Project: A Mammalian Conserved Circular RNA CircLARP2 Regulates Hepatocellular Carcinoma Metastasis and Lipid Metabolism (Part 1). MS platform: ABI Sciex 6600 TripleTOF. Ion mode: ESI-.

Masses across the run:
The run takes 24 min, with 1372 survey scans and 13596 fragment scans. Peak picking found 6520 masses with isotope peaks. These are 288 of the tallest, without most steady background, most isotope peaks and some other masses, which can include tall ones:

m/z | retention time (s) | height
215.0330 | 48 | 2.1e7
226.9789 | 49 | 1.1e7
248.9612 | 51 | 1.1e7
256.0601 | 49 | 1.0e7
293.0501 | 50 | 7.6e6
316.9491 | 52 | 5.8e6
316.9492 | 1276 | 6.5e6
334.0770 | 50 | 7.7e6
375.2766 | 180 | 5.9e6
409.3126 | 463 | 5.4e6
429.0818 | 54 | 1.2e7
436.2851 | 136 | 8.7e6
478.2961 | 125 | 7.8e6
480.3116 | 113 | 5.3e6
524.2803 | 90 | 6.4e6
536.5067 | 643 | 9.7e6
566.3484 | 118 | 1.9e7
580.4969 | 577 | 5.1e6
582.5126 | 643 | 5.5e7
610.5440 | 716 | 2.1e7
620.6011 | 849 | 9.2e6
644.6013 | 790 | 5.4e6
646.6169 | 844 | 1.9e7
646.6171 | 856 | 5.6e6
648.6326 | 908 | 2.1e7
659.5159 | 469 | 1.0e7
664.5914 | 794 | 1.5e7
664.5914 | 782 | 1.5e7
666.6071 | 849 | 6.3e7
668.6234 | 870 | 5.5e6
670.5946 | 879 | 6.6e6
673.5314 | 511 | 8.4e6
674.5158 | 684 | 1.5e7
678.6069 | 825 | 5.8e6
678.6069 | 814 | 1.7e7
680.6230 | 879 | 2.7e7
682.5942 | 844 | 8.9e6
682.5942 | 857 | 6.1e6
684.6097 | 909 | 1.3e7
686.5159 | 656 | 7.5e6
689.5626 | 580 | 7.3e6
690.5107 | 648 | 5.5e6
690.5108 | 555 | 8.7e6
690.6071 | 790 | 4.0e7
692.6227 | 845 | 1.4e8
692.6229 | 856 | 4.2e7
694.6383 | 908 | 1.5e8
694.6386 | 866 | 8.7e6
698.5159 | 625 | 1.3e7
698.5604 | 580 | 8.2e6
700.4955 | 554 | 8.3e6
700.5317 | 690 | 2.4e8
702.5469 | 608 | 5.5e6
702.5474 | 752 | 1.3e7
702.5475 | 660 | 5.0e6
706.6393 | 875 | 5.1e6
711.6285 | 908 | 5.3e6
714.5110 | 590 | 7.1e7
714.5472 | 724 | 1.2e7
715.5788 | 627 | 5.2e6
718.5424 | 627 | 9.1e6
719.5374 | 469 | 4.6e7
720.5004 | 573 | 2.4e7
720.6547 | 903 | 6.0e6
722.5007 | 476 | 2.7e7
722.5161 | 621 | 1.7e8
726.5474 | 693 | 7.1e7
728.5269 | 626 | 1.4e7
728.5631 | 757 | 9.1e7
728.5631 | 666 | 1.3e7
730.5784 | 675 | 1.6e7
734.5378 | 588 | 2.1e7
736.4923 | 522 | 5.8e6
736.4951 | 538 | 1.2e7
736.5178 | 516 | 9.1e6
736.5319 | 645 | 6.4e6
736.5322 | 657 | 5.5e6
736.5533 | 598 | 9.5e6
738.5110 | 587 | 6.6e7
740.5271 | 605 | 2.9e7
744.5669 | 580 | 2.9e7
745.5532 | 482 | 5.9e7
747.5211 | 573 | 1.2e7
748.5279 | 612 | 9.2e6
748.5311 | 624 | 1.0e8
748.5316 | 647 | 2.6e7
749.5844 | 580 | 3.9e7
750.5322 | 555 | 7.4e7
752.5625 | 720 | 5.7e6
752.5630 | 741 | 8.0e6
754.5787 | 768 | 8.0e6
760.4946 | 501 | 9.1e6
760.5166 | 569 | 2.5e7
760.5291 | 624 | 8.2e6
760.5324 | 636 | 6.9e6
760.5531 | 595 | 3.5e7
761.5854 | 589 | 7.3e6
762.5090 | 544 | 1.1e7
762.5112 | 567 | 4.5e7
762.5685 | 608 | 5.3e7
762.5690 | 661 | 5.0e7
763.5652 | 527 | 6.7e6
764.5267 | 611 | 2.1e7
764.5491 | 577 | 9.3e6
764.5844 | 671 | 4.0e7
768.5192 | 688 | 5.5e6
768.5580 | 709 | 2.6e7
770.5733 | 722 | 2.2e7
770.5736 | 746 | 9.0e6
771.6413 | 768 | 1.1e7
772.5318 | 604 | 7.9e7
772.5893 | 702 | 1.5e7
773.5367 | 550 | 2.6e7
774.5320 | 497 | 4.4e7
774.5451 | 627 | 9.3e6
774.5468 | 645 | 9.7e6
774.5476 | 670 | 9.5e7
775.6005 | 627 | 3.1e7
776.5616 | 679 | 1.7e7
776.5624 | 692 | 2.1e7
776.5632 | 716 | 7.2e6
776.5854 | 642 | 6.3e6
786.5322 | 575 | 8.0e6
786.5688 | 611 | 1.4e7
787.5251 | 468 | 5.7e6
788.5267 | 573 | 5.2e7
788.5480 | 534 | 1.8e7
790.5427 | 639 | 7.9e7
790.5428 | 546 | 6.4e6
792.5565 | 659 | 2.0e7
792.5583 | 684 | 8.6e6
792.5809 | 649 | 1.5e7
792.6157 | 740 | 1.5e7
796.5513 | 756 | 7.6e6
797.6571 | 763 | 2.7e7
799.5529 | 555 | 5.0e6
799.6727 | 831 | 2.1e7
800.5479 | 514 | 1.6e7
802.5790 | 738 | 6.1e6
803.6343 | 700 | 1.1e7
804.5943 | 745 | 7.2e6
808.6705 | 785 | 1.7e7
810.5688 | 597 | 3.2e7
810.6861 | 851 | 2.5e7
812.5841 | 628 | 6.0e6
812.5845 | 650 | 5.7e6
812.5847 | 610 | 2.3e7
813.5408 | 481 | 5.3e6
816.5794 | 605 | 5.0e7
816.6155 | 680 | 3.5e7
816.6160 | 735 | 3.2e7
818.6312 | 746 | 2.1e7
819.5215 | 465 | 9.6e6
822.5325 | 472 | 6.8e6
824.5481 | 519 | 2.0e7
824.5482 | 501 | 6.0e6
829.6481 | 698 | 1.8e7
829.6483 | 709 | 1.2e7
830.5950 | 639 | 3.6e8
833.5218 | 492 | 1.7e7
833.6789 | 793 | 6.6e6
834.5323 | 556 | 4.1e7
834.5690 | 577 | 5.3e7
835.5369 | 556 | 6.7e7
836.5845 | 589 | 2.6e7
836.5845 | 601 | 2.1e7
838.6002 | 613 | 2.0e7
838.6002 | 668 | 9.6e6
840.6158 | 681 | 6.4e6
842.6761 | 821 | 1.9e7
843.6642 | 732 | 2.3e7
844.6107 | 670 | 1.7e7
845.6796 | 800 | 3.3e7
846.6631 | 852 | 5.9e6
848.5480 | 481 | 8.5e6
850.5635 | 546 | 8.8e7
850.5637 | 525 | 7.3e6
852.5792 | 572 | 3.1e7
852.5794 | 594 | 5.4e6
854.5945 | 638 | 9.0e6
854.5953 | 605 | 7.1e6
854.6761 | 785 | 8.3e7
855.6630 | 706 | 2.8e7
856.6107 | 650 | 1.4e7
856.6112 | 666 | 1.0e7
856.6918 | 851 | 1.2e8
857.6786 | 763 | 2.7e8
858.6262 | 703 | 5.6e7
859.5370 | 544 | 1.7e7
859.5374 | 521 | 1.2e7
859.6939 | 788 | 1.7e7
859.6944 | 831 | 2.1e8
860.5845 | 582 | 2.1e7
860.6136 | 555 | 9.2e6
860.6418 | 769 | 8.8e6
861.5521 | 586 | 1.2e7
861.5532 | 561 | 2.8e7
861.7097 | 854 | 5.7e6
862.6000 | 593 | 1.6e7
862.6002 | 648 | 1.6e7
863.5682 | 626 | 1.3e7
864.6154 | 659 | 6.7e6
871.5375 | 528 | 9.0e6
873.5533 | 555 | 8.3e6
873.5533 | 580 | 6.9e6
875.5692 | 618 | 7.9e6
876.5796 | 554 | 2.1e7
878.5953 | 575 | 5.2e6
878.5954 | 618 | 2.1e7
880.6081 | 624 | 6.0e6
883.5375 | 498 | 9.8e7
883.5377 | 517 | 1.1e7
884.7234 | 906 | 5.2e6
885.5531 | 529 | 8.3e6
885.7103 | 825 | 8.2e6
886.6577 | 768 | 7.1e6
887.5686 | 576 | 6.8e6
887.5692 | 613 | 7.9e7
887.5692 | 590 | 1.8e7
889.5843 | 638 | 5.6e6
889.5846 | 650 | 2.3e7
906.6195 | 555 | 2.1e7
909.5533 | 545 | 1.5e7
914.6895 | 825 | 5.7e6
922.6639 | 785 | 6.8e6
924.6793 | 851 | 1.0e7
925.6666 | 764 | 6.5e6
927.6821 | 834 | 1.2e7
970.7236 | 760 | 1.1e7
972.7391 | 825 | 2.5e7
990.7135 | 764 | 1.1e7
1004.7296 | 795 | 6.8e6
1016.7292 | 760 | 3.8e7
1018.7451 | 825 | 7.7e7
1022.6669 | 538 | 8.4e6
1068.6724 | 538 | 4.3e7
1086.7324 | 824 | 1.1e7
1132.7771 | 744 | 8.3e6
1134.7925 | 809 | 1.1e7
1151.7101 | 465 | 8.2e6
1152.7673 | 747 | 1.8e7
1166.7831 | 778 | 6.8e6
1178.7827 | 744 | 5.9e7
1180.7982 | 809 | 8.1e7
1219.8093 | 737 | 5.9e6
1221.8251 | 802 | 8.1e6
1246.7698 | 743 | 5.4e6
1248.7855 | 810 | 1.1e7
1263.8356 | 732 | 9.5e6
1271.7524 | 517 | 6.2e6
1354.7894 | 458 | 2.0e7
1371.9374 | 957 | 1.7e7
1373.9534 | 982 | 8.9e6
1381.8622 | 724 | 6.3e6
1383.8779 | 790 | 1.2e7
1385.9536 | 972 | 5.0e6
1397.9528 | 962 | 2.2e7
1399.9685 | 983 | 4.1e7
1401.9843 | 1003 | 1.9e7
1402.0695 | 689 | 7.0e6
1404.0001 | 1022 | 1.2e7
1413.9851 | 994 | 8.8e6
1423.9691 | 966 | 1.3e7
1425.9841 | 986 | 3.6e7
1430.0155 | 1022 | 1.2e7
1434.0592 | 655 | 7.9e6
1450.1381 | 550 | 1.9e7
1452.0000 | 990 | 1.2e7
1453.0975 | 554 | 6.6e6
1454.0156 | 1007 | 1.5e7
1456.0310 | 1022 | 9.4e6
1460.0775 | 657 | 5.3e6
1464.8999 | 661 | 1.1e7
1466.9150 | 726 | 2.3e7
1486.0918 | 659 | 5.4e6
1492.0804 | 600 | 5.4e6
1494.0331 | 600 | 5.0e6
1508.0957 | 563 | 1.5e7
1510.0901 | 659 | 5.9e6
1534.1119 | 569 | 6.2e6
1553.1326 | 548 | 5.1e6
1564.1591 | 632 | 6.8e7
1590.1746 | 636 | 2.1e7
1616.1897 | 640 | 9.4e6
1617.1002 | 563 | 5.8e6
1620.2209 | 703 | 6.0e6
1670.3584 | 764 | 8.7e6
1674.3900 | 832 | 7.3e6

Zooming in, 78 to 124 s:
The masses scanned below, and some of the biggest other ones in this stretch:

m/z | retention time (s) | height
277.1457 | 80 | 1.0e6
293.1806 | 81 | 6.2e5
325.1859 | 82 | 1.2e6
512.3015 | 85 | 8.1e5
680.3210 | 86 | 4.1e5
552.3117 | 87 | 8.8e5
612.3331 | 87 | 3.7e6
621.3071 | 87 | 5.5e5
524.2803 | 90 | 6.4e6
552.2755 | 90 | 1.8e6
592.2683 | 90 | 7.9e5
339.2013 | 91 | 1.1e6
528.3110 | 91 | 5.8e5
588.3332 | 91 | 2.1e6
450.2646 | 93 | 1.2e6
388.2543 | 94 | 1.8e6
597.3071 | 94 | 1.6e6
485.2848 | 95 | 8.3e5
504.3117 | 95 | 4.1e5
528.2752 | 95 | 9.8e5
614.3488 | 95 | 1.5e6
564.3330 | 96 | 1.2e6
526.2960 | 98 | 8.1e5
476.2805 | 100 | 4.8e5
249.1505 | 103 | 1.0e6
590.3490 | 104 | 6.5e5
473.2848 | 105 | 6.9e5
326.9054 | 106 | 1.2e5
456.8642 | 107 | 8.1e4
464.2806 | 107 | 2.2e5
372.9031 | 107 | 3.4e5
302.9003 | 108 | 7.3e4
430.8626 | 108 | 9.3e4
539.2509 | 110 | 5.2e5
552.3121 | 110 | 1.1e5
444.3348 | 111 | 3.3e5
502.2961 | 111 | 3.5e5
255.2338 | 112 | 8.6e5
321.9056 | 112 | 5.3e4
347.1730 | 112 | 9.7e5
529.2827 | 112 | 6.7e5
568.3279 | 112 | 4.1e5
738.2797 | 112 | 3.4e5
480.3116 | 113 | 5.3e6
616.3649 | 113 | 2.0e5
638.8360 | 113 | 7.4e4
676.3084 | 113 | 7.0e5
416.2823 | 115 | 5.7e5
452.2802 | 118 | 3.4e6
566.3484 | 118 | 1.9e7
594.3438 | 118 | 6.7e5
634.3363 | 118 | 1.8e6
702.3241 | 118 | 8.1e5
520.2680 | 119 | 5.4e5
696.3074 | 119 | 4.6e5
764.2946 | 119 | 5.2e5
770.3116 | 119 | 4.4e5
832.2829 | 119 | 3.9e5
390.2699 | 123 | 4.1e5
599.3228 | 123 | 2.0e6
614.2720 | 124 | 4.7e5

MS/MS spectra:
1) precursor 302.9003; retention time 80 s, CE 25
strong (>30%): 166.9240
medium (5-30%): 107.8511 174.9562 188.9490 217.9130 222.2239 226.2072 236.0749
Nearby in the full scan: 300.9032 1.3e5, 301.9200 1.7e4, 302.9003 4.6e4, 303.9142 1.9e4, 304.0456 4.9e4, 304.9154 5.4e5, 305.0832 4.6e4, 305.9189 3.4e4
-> Reads as inorganic or metal-containing ion.

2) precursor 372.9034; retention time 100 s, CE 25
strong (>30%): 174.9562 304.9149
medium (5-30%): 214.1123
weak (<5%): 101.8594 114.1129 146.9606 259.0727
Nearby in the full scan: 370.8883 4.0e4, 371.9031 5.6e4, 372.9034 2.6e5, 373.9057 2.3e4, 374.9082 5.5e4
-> Reads as inorganic or metal-containing ion.

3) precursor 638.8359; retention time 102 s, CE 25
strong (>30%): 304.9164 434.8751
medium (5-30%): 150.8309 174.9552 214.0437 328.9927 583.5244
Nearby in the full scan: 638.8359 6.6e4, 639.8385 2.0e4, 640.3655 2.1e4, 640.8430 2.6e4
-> Reads as inorganic or metal-containing ion.

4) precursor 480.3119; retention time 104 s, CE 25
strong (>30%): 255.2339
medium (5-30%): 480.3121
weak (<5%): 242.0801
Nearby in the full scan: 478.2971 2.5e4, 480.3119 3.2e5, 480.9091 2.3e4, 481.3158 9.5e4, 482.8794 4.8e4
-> C23H47NO7P-; most likely C23H48NO7P as [M-H]-. No structure assigned. Class: Glycerophospholipids.
Annotated peaks: 480.3121: C23H47NO7P- (precursor); 255.2339: C16H31O2-

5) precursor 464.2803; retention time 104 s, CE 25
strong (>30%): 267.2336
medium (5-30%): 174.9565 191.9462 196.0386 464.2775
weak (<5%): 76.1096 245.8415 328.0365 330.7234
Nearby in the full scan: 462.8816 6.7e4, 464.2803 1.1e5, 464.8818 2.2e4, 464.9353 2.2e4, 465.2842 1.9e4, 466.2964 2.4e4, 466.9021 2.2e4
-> Fragments are those of a lysophosphatidylethanolamine. Mass fits LPE 17:1, C22H44NO7P, as [M-H]-.
Annotated peaks: 464.2775: C22H43NO7P- (precursor); 267.2336: C17H31O2- (C5H12NO5P lost); 196.0386: C5H11NO5P-

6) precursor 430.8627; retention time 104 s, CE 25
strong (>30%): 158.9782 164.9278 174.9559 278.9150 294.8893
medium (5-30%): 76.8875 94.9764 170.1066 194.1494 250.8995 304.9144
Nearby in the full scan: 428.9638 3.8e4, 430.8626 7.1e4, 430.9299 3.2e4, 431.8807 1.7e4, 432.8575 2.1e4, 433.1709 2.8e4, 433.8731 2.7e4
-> Reads as inorganic or metal-containing ion.

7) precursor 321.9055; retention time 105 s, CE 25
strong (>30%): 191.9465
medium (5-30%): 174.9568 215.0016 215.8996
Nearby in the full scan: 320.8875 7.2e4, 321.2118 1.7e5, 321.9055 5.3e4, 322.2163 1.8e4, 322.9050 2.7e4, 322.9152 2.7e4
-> Reads as inorganic or metal-containing ion. This scan alone may not settle the call.

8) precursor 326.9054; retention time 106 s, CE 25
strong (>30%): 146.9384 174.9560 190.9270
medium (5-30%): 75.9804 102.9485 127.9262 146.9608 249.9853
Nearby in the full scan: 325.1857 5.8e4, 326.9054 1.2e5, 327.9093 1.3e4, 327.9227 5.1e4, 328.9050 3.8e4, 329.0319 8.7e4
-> Reads as inorganic or metal-containing ion.

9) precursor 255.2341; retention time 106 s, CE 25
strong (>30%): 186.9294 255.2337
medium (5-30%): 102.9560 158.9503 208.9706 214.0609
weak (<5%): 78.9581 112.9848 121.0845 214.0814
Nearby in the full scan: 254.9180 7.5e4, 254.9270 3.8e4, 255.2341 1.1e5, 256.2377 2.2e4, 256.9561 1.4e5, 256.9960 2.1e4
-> Elutes with scan 4, whose fragments include this mass, so it may be a piece formed before the scan. Going by this scan only: Reads as inorganic or metal-containing ion. This scan alone may not settle the call. The spectrum may be mixed.

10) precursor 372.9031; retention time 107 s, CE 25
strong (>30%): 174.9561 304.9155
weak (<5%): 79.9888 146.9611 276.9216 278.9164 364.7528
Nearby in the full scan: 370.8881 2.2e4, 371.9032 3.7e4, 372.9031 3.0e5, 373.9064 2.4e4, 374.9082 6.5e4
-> Reads as inorganic or metal-containing ion.

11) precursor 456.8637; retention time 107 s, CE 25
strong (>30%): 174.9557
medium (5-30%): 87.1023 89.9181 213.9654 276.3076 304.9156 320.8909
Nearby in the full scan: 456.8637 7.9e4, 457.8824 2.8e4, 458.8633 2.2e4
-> Reads as inorganic or metal-containing ion.

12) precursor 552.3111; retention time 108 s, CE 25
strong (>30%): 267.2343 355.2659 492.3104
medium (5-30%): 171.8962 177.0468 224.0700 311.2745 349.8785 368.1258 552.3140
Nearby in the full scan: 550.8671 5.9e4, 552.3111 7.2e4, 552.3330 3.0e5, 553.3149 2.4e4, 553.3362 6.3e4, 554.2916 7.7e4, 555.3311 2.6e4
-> Tentatively the lipid LPE 22:3 (C27H50NO7P, [M+Na-2H]-). This ion alone may not settle the call. The spectrum may be mixed.
Annotated peaks: 552.3140: C27H48NNaO7P- (precursor); 492.3104: C24H47NO7P- (C3HNa lost); 368.1258: C15H24NNaO6P- (C12H24O lost); 355.2659: C24H35O2-; 311.2745: C23H35-; 267.2343: C17H31O2-

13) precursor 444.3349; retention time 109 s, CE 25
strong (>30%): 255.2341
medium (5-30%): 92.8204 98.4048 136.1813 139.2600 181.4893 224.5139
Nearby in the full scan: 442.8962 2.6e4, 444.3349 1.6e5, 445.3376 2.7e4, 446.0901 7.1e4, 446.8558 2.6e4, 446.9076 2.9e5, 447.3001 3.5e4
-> Best ion formula, uncertain: C24H46NO6-. This scan alone may not settle the call.
Annotated peaks: 255.2341: C16H31O2- (C8H15NO4 lost)

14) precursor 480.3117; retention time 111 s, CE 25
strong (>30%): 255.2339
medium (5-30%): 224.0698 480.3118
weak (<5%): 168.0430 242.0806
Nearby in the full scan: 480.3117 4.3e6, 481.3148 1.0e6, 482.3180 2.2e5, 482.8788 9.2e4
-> C23H47NO7P-; most likely C23H48NO7P as [M-H]-. No structure assigned. Class: Glycerophospholipids.
Annotated peaks: 480.3118: C23H47NO7P- (precursor); 255.2339: C16H31O2-; 224.0698: C7H15NO5P-

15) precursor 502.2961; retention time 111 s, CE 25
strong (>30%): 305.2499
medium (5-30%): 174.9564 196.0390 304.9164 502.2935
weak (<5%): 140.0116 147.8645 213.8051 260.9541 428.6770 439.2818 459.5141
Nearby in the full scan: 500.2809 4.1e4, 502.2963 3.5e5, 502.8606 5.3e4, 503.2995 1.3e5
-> lysophosphatidylethanolamine; LPE 20:3; C25H46NO7P; [M-H]-.
Annotated peaks: 502.2935: C25H45NO7P- (precursor); 305.2499: C20H33O2- (C5H12NO5P lost); 196.0390: C5H11NO5P-

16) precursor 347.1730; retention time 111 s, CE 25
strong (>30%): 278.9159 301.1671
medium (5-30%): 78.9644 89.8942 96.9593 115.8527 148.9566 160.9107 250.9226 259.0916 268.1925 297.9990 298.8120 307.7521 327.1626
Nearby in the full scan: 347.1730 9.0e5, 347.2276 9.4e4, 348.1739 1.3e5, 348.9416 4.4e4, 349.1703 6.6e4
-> Best ion formula, uncertain: C16H27O8-. This scan alone may not settle the call.
Annotated peaks: 301.1671: C15H25O6- (CH2O2 lost)

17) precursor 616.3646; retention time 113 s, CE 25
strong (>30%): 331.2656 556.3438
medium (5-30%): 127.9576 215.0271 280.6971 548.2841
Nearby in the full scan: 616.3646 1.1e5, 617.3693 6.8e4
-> lysophosphatidylcholine; LPC 22:4; C30H54NO7P; [M+HCOO]-.
Annotated peaks: 556.3438: C29H51NO7P- (C2H4O2 lost); 331.2656: C22H35O2-

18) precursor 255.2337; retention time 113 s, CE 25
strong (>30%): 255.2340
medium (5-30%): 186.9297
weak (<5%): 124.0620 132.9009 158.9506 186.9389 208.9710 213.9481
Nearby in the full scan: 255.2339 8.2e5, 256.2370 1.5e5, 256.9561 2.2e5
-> Comes out with scan 4, which has this ion among its fragments, so it may be a piece broken off in the ion source. Going by this scan only: The ion is C16H31O2-. May be an in-source fragment.

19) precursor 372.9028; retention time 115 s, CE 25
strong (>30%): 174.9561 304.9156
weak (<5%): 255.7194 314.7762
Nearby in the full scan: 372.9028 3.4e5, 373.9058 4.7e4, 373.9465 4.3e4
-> Reads as inorganic or metal-containing ion.

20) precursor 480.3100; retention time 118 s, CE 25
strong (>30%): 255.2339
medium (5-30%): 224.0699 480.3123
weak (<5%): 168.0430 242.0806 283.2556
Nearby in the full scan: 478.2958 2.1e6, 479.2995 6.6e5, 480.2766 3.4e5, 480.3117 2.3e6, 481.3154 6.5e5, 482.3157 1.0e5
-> C23H47NO7P-; most likely C23H48NO7P as [M-H]-. No structure assigned. Class: Glycerophospholipids.
Annotated peaks: 480.3123: C23H47NO7P- (precursor); 255.2339: C16H31O2-; 224.0699: C7H15NO5P-

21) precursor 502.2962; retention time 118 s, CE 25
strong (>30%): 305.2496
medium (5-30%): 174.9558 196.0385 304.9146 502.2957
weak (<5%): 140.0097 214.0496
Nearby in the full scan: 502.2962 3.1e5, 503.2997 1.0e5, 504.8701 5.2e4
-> Lipid: LPE 20:3 (C25H46NO7P, [M-H]-).
Annotated peaks: 502.2957: C25H45NO7P- (precursor); 305.2496: C20H33O2- (C5H12NO5P lost); 214.0496: C5H13NO6P-; 196.0385: C5H11NO5P-

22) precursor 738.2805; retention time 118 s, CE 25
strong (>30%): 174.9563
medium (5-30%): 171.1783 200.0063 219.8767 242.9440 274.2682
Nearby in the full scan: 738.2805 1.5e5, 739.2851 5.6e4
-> Tentative formulas, best first: C39H48NO9S2- 0.23. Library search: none.

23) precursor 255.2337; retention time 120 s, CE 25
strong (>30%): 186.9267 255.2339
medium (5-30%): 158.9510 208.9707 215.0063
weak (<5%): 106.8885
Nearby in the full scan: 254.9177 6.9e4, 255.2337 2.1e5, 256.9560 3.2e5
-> This mass peaks at the same time as that of scan 4, whose fragments include this mass, so it may be a piece formed before the scan. Without that clue: Best ion formula, uncertain: C16H31O2-. May be an in-source fragment.

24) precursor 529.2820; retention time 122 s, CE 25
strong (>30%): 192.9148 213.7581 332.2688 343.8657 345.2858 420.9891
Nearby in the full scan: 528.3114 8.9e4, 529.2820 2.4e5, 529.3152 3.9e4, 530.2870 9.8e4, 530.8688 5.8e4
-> Best ion formula, uncertain: C30H41O8-. This scan alone may not settle the call. Much of the strong signal is not assigned to this ion.

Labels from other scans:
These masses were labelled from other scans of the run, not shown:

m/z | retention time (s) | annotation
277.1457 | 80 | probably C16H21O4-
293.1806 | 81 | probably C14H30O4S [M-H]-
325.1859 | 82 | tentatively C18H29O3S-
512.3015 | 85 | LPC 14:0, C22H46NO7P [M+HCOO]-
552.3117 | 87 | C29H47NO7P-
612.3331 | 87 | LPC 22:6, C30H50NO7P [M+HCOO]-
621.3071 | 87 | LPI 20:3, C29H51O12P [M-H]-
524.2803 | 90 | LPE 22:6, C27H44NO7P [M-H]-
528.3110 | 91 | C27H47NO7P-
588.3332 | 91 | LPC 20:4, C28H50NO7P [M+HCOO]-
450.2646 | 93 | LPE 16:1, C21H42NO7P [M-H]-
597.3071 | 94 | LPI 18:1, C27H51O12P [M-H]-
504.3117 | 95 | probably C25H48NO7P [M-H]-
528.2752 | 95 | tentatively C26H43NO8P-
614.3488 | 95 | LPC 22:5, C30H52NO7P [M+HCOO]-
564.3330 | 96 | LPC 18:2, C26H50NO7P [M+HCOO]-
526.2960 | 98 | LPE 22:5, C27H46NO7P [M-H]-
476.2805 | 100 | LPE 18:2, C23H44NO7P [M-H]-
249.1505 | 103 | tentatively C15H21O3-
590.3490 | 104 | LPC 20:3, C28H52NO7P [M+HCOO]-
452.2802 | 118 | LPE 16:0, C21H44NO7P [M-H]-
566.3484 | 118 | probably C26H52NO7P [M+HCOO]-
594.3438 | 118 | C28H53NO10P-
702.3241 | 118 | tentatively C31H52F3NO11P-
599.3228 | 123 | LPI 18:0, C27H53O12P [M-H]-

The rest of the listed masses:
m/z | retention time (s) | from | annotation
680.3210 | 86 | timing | probably [M+HCOO+HCOONa]- of the molecule that gives 612.3331 (LPC 22:6)
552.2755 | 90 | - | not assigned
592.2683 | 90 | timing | probably [M-H+HCOONa]- of the molecule that gives 524.2803 (LPE 22:6)
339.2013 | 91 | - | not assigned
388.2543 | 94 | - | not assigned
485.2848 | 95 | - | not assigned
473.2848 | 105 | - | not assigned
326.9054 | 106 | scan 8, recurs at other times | probably an inorganic or metal-containing ion (perhaps background, or a peak's tail)
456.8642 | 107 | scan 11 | probably an inorganic or metal-containing ion
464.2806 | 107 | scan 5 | LPE 17:1, C22H44NO7P [M-H]-
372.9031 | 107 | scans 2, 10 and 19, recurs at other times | probably an inorganic or metal-containing ion (perhaps background, or a peak's tail)
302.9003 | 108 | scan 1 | probably an inorganic or metal-containing ion
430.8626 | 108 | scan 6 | probably an inorganic or metal-containing ion
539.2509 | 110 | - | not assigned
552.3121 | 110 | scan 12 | tentatively LPE 22:3, C27H50NO7P [M+Na-2H]- (the spectrum may be mixed)
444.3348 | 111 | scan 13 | tentatively C24H46NO6-
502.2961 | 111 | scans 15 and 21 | LPE 20:3, C25H46NO7P [M-H]-
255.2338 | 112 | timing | probably an in-source fragment of the molecule that gives 480.3116 (C23H48NO7P)
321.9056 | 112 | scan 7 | probably an inorganic or metal-containing ion
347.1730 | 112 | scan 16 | tentatively C16H27O8-
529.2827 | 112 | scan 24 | tentatively C30H41O8- (the spectrum may be mixed)
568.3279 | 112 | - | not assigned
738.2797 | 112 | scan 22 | not assigned
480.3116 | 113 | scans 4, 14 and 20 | probably C23H48NO7P [M-H]-
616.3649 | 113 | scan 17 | LPC 22:4, C30H54NO7P [M+HCOO]-
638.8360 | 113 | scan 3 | probably an inorganic or metal-containing ion
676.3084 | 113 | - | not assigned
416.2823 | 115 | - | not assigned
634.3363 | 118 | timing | probably [M+HCOO+HCOONa]- of the molecule that gives 566.3484 (C26H52NO7P)
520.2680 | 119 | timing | probably [M-H+HCOONa]- of the molecule that gives 452.2802 (LPE 16:0)
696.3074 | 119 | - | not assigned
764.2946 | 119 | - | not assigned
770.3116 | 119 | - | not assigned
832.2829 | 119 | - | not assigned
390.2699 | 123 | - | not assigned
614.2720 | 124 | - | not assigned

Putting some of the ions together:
- At 87 s, 2 masses probably come from one molecule, LPC 22:6 (C30H50NO7P): 612.3331 [M+HCOO]- and 680.3210 [M+HCOO+HCOONa]-.
- At 90 s, 2 masses probably come from one molecule, LPE 22:6 (C27H44NO7P): 524.2803 [M-H]- and 592.2683 [M-H+HCOONa]-.
- At 113 s, 2 masses probably come from one molecule, C23H48NO7P: 480.3116 [M-H]- and 255.2338 fragment.
- At 118 s, 2 masses probably come from one molecule, LPE 16:0 (C21H44NO7P): 452.2802 [M-H]- and 520.2680 [M-H+HCOONa]-.
- At 118 s, 2 masses probably come from one molecule, C26H52NO7P: 566.3484 [M+HCOO]- and 634.3363 [M+HCOO+HCOONa]-.